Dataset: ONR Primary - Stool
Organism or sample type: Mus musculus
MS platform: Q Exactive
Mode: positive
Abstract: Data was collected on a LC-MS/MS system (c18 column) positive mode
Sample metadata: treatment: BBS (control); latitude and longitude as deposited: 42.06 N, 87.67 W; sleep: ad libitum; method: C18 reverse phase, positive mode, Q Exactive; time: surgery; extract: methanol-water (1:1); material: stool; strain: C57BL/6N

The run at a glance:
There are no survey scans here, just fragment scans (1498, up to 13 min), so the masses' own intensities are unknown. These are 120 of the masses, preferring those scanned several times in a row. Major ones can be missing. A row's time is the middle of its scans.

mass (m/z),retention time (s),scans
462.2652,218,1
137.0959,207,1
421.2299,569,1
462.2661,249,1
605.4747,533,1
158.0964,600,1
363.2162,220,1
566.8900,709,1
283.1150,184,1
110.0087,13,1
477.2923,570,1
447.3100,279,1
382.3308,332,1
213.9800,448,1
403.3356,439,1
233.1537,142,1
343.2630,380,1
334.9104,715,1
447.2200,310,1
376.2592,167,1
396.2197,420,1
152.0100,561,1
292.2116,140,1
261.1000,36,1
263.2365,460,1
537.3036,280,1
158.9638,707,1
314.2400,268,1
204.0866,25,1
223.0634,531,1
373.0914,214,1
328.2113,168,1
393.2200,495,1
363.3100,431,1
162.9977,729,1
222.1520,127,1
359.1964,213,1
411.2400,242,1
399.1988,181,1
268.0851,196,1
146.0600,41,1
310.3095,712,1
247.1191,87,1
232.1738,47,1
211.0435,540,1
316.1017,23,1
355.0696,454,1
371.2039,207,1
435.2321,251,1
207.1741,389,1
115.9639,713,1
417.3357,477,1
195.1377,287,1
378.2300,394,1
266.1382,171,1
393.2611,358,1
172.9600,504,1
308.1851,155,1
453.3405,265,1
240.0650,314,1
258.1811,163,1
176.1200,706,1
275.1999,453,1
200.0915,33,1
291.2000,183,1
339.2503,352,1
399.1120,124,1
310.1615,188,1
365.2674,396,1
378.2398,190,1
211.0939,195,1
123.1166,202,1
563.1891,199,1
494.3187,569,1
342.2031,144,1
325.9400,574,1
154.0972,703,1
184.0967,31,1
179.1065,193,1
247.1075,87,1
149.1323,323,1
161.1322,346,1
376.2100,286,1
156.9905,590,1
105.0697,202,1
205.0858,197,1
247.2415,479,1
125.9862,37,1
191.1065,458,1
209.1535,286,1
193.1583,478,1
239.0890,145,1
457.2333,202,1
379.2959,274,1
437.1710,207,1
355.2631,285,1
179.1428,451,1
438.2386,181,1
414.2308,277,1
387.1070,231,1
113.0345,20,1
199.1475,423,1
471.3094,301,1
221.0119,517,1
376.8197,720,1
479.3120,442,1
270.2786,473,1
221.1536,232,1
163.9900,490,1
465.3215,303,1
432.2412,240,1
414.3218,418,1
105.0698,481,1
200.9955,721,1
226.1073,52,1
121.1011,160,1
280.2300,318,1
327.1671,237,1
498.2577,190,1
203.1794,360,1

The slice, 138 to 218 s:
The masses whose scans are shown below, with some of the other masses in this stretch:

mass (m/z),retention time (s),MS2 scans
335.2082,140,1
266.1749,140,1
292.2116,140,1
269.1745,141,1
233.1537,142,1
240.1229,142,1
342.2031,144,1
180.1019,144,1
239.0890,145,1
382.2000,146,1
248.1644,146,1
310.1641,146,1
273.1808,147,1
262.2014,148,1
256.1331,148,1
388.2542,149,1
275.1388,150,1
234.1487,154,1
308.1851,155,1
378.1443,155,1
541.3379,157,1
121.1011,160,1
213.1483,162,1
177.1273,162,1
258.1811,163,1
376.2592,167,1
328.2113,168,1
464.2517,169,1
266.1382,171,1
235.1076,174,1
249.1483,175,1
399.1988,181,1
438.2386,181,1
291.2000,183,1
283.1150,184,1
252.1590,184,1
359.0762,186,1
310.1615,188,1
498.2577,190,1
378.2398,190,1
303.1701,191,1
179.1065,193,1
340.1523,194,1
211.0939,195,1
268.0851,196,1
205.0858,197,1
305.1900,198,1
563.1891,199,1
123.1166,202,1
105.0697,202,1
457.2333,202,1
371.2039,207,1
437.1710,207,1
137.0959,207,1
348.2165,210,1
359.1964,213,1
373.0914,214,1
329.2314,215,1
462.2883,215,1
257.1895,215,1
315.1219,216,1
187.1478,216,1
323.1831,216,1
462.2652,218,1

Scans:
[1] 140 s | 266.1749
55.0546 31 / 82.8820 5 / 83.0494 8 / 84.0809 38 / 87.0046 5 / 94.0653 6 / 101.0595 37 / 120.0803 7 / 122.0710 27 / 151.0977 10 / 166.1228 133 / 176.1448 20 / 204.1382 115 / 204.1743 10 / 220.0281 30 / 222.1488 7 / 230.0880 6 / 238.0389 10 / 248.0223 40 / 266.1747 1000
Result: Peaks explained: 204.1382 C13H18NO+, 166.1228 C10H16NO+. Composition C15H24NO3+; not identified further.

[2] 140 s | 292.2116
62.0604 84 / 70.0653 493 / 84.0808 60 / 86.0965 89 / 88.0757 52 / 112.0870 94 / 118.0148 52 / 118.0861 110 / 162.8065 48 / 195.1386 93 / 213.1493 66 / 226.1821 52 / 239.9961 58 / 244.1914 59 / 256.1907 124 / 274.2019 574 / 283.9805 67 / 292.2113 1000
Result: Fragment formulas: 274.2019 C14H28NO4+, 256.1907 C14H26NO3+, 195.1386 C12H19O2+, 118.0861 C5H12NO2+, 86.0965 C5H12N+, 70.0653 C4H8N+. C14H30NO5+; most likely C14H29NO5 as [M+H]+. No structure assigned.

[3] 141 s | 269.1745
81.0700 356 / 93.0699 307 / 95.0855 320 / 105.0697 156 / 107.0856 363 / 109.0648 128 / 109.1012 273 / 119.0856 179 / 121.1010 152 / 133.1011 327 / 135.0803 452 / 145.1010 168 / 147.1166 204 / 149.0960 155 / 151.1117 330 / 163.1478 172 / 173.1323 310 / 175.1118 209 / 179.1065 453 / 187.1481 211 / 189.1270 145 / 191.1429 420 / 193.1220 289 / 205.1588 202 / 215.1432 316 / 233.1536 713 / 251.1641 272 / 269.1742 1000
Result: Assigned product ions: 233.1536 C15H21O2+, 179.1065 C11H15O2+, 135.0803 C9H11O+. C15H25O4+; most likely C15H24O4 as [M+H]+. No structure assigned.
Ranked candidates for C15H24O4 [M+H]+:
Deoxydihydro-artemisinin, CC1CCC2C(C)C(O)OC3OC4(C)CCC1C32O4: 0.08
CC1CCC2C(C)COC3OC4(C)CCC1C32OO4: 0.03
none of these: 0.89

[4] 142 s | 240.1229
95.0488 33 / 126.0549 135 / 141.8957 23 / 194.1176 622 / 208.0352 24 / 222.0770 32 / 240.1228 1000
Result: Fragments: 194.1176 C11H16NO2+, 126.0549 C6H8NO2+. Ion formula probably C12H18NO4+. Class: Carboxylic acids and derivatives.

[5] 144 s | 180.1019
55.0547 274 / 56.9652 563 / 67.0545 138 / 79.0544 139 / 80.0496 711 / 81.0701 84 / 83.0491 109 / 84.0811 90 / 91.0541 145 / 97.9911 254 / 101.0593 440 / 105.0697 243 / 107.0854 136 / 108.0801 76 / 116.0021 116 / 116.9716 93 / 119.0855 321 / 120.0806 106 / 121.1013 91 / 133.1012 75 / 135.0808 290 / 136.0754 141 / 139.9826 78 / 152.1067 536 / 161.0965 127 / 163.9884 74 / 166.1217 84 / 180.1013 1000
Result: Assigned product ions: 152.1067 C9H14NO+, 119.0855 C9H11+, 101.0593 C5H9O2+, 80.0496 C5H6N+. Composition C10H14NO2+; not identified further.
Ranked candidates for C10H14NO2 [M]+:
carboxybutylpyridinium, O=C(O)CCCC[n+]1ccccc1: 0.24
none of these: 0.76

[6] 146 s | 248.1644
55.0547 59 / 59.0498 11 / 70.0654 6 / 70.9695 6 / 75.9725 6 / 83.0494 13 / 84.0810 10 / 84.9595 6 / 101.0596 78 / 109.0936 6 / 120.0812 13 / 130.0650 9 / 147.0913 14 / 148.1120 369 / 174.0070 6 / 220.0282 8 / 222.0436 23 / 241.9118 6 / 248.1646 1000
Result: Peaks explained: 148.1120 C10H14N+, 101.0596 C5H9O2+, 55.0547 C4H7+. Composition C15H22NO2+; not identified further.

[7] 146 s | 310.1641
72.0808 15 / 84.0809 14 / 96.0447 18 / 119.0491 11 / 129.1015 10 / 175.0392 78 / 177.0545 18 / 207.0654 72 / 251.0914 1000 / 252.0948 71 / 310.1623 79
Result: Fragments: 251.0914 C13H15O5+, 207.0654 C11H11O4+. Sinapine, COc1cc(C=CC(=O)OCC[N+](C)(C)C)cc(OC)c1O; C16H24NO5, [M]+. No standard was run. Class: Cinnamic acids and derivatives.
Ranked candidates for C16H24NO5 [M]+:
Sinapine, COc1cc(C=CC(=O)OCC[N+](C)(C)C)cc(OC)c1O: 0.95
none of these: 0.05

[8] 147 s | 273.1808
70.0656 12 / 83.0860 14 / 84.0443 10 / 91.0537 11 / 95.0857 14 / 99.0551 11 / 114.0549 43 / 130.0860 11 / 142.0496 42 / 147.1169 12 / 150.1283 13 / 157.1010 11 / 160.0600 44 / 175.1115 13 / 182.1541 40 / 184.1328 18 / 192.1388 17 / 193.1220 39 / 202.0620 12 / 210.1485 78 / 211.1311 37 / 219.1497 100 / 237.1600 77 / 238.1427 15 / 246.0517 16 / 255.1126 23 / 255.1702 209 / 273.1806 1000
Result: Assigned ions: 255.1702 C13H23N2O3+, 219.1497 C13H19N2O+, 210.1485 C12H20NO2+. C13H25N2O4+; most likely C13H24N2O4 as [M+H]+. No structure assigned.

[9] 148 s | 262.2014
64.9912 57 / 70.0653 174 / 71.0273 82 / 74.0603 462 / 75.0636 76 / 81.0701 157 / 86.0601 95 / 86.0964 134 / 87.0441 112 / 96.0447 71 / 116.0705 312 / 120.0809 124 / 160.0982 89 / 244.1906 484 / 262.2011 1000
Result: Assigned product ions: 244.1906 C13H26NO3+, 116.0705 C5H10NO2+, 74.0603 C3H8NO+. C13H28NO4+; most likely C13H27NO4 as [M+H]+. No structure assigned.

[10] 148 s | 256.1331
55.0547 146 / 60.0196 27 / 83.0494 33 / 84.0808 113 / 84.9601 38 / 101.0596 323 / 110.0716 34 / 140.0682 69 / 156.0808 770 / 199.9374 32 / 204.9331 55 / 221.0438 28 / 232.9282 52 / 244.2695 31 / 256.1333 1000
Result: Fragments: 156.0808 C11H10N+, 101.0596 C5H9O2+, 84.0808 C5H10N+, 55.0547 C4H7+. C16H18NO2+; most likely C16H18NO2 as [M]+. No structure assigned. Class: Pyridines and derivatives.
Ranked candidates for C16H18NO2 [M]+:
O=C(O)CCCC[n+]1ccc(-c2ccccc2)cc1 (in silico): 0.18
O=C(O)CCCC[n+]1cccc(-c2ccccc2)c1 (in silico): 0.03
none of these: 0.79

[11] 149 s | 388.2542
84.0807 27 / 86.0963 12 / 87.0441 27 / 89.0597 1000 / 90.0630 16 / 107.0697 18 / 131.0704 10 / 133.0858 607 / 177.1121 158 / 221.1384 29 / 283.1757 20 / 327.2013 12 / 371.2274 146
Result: Octaethylene glycol, OCCOCCOCCOCCOCCOCCOCCOCCO; C16H34O9, [M+NH4]+. No standard was run. Class: Organooxygen compounds.
Ranked candidates for C16H34O9 [M+NH4]+:
Octaethylene glycol, OCCOCCOCCOCCOCCOCCOCCOCCO: 0.90
none of these: 0.10

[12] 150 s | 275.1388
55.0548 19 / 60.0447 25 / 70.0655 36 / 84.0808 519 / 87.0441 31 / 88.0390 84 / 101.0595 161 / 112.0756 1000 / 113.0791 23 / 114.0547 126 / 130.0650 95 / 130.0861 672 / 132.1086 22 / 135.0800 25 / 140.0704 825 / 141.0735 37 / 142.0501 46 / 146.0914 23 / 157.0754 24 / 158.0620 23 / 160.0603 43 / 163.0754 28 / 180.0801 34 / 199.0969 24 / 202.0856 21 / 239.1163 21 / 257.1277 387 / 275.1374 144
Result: Assigned product ions: 140.0704 C7H10NO2+, 112.0756 C6H10NO+. C15H19N2O3+; most likely C15H18N2O3 as [M+H]+. No structure assigned.
Ranked candidates for C15H18N2O3 [M+H]+:
O=C(O)CCCCNCC(=O)c1c[nH]c2ccccc12 (in silico): 0.10
none of these: 0.90

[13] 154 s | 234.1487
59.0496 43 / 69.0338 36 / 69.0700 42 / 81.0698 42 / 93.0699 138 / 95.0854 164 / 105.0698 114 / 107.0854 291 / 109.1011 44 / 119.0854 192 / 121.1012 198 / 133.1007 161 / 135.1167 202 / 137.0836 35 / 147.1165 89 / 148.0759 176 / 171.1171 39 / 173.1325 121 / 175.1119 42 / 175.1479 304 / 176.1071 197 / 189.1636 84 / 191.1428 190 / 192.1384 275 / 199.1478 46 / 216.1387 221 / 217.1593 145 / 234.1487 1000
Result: Ion formula probably C14H20NO2+.

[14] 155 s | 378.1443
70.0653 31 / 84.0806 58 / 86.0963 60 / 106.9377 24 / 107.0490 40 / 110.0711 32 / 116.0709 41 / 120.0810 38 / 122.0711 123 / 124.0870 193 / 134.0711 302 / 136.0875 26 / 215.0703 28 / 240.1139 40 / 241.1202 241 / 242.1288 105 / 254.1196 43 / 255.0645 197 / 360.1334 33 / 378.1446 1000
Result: Peaks explained: 255.0645 C15H11O4+, 242.1288 C14H16N3O+, 134.0711 C7H8N3+, 124.0870 C6H10N3+, 122.0711 C6H8N3+, 86.0963 C5H12N+. Formula C21H19N3O4 ([M+H]+), rings plus double bonds: 14. No structure assigned.

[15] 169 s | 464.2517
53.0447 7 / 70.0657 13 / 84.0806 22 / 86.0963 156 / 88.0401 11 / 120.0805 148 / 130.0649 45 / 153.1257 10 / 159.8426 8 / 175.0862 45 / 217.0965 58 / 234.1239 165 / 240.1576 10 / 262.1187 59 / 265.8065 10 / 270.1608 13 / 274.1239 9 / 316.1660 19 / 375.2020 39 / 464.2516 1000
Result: C25H35N3NaO4+; most likely C25H35N3O4 as [M+Na]+. No structure assigned. Class: Phenols. Another ion of the same compound would help confirm this.

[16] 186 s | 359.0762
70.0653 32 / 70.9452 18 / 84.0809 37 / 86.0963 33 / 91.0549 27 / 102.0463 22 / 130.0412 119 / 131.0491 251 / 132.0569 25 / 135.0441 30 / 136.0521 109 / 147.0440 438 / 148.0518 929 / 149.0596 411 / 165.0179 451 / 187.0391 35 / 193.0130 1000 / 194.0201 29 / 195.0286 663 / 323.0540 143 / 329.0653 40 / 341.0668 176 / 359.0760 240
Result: Fragment formulas: 195.0286 C9H7O5+, 193.0130 C9H5O5+, 165.0179 C8H5O4+, 149.0596 C9H9O2+, 147.0440 C9H7O2+, 131.0491 C9H7O+. C18H15O8+; most likely C18H14O8 as [M+H]+. No structure assigned. Class: Coumarinolignans.
Ranked candidates for C18H14O8 [M+H]+:
O=c1ccc2cc3c(c(O)c2o1)OC(CO)C(c1ccc(O)c(O)c1)O3 (in silico): 0.06
O=c1ccc2cc(O)c3c(c2o1)OC(CO)C(c1ccc(O)c(O)c1)O3 (in silico): 0.06
none of these: 0.88

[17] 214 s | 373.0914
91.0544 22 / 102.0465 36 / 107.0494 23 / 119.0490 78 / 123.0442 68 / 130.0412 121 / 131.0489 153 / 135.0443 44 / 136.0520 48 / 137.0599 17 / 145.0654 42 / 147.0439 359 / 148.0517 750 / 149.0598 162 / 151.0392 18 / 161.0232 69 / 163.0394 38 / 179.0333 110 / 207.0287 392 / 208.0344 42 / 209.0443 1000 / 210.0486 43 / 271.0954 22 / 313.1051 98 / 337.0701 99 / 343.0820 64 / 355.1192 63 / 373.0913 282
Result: Fragments: 209.0443 C10H9O5+, 207.0287 C10H7O5+, 147.0439 C9H7O2+. C19H17O8+; most likely C19H16O8 as [M+H]+. No structure assigned.
Ranked candidates for C19H16O8 [M+H]+:
COc1c2c(cc3ccc(=O)oc13)OC(c1ccc(O)c(O)c1)C(CO)O2: 0.12
COc1cc2ccc(=O)oc2c2c1OC(c1ccc(O)c(O)c1)C(CO)O2 (in silico): 0.06
COc1cc2ccc(=O)oc2c2c1OC(CO)C(c1ccc(O)c(O)c1)O2 (in silico): 0.04
none of these: 0.78

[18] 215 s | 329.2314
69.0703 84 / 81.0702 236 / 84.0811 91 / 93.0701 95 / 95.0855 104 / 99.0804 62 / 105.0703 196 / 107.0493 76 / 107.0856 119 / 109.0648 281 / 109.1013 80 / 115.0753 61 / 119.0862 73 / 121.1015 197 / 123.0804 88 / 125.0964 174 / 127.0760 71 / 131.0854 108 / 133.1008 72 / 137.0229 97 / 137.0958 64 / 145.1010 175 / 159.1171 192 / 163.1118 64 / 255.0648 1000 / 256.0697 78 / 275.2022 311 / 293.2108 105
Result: Precursor loses 2 H2O to 293.2108. Peaks explained: 121.1015 C9H13+, 109.0648 C7H9O+, 105.0703 C8H9+, 81.0702 C6H9+. Ion formula probably C18H33O5+.

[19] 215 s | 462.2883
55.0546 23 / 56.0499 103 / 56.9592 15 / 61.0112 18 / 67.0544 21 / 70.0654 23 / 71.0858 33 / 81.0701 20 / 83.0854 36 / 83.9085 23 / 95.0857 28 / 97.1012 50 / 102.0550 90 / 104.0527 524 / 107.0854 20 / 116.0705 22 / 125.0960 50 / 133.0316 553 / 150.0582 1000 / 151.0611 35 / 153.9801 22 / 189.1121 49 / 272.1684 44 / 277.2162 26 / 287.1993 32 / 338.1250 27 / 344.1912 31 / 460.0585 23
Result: Fragment formulas: 150.0582 C5H12NO2S+, 133.0316 C5H9O2S+, 104.0527 C4H10NS+, 56.0499 C3H6N+. Ion formula probably C23H44NO6S+.

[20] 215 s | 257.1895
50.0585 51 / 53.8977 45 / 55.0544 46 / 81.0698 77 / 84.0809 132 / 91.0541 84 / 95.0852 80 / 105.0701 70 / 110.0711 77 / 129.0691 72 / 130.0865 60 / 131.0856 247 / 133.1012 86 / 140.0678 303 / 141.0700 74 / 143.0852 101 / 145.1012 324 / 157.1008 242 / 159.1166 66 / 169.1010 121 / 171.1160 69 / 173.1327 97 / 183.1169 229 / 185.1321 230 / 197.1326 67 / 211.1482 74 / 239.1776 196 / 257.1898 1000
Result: Precursor loses C2H6O to 211.1482. Small ions: 169.1010 C13H13+, 157.1008 C12H13+, 145.1012 C11H13+, 143.0852 C11H11+, 131.0856 C10H11+. No confident formula. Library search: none.

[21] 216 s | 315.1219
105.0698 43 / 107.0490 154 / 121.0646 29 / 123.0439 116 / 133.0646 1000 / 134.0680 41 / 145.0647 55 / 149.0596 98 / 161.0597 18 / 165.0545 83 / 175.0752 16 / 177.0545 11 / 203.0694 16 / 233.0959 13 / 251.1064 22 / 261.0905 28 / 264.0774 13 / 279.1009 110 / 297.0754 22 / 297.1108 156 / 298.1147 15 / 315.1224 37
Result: Precursor loses H2O to 297.1108, 2 H2O to 279.1009. Assigned product ions: 297.1108 C18H17O4+, 133.0646 C9H9O+, 123.0439 C7H7O2+, 107.0490 C7H7O+. C18H19O5+; most likely C18H18O5 as [M+H]+. No structure assigned. Class: Furanoid lignans.
Ranked candidates for C18H18O5 [M+H]+:
5-Hydroxyenterolactone, O=C1OCC(Cc2cccc(O)c2)C1Cc1cc(O)cc(O)c1: 0.26
4'-Hydroxyenterolactone, O=C1OCC(Cc2ccc(O)c(O)c2)C1Cc1cccc(O)c1: 0.10
4-Hydroxyenterolactone, O=C1OCC(Cc2cccc(O)c2)C1Cc1ccc(O)c(O)c1: 0.08
6'-Hydroxyenterolactone, O=C1OCC(Cc2cc(O)ccc2O)C1Cc1cccc(O)c1: 0.04
6-Hydroxyenterolactone, O=C1OCC(Cc2cccc(O)c2)C1Cc1cc(O)ccc1O: 0.04
none of these: 0.48

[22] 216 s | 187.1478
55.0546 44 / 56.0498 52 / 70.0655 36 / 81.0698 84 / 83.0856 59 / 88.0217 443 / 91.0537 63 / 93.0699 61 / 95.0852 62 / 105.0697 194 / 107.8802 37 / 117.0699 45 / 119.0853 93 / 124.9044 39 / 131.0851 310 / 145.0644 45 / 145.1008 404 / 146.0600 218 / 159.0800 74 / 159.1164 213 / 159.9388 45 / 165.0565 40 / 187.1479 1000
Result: Precursor loses C2H4 to 159.1164, C3H6 to 145.1008, C4H8 to 131.0851, C5H8 to 119.0853. Fragment formulas: 159.1164 C12H15+, 145.1008 C11H13+, 131.0851 C10H11+, 105.0697 C8H9+. Composition C14H19+; not identified further.

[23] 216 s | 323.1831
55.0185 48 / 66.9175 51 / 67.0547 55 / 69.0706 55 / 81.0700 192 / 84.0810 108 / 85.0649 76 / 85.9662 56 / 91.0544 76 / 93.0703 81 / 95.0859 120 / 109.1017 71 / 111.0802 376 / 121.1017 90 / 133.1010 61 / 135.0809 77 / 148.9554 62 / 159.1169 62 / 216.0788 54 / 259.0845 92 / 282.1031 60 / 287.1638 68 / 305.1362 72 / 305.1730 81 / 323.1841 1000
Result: Precursor loses H2O to 305.1730. Small ions: 121.1017 C9H13+, 111.0802 C7H11O+, 95.0859 C7H11+, 84.0810 C5H10N+, 81.0700 C6H9+. No confident formula. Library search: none.

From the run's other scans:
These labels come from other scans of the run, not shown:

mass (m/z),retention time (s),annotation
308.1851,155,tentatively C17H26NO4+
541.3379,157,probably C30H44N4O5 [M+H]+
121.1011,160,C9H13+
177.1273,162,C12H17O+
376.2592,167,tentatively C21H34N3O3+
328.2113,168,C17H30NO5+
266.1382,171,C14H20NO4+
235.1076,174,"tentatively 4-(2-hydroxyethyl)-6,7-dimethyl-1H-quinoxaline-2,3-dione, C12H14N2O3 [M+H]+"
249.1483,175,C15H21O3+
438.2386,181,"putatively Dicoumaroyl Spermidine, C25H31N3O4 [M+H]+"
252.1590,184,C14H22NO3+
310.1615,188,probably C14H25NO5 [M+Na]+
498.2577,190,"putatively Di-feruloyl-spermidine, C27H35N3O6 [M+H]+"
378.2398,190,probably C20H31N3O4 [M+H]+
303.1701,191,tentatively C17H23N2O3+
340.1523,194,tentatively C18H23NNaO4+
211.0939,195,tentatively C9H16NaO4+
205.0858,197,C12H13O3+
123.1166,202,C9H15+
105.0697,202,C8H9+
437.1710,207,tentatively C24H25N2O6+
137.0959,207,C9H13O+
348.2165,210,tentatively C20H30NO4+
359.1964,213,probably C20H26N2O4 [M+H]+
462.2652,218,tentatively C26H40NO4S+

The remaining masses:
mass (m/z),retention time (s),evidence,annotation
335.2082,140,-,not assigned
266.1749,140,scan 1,C15H24NO3+
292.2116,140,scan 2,probably C14H29NO5 [M+H]+
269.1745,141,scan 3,probably C15H24O4 [M+H]+
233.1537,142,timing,probably [M+H-2H2O]+ of the molecule that gives 269.1745 (C15H24O4)
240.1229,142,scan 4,tentatively C12H18NO4+
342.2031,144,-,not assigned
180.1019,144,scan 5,C10H14NO2+
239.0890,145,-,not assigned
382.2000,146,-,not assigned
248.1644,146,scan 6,C15H22NO2+
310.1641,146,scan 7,"Sinapine, C16H24NO5 [M]+"
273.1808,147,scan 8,probably C13H24N2O4 [M+H]+
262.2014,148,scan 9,probably C13H27NO4 [M+H]+
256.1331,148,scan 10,probably C16H18NO2 [M]+
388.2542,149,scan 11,"Octaethylene glycol, C16H34O9 [M+NH4]+, usually a lab contaminant"
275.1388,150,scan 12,probably C15H18N2O3 [M+H]+
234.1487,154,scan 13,tentatively C14H20NO2+
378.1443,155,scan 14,probably C21H19N3O4 [M+H]+
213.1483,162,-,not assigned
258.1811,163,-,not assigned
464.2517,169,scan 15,probably C25H35N3O4 [M+Na]+
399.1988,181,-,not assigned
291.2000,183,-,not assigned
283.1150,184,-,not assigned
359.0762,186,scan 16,probably C18H14O8 [M+H]+
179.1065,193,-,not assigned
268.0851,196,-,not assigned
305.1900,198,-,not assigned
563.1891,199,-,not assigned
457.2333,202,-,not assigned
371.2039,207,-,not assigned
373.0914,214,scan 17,probably C19H16O8 [M+H]+
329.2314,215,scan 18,tentatively C18H33O5+
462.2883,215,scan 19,tentatively C23H44NO6S+
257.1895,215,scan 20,not assigned
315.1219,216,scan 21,probably C18H18O5 [M+H]+
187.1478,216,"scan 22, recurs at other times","C14H19+ (perhaps background, or a peak's tail)"
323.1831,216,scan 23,not assigned

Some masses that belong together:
- At 141 s, 2 masses probably come from one molecule, C15H24O4: 269.1745 [M+H]+ and 233.1537 [M+H-2H2O]+.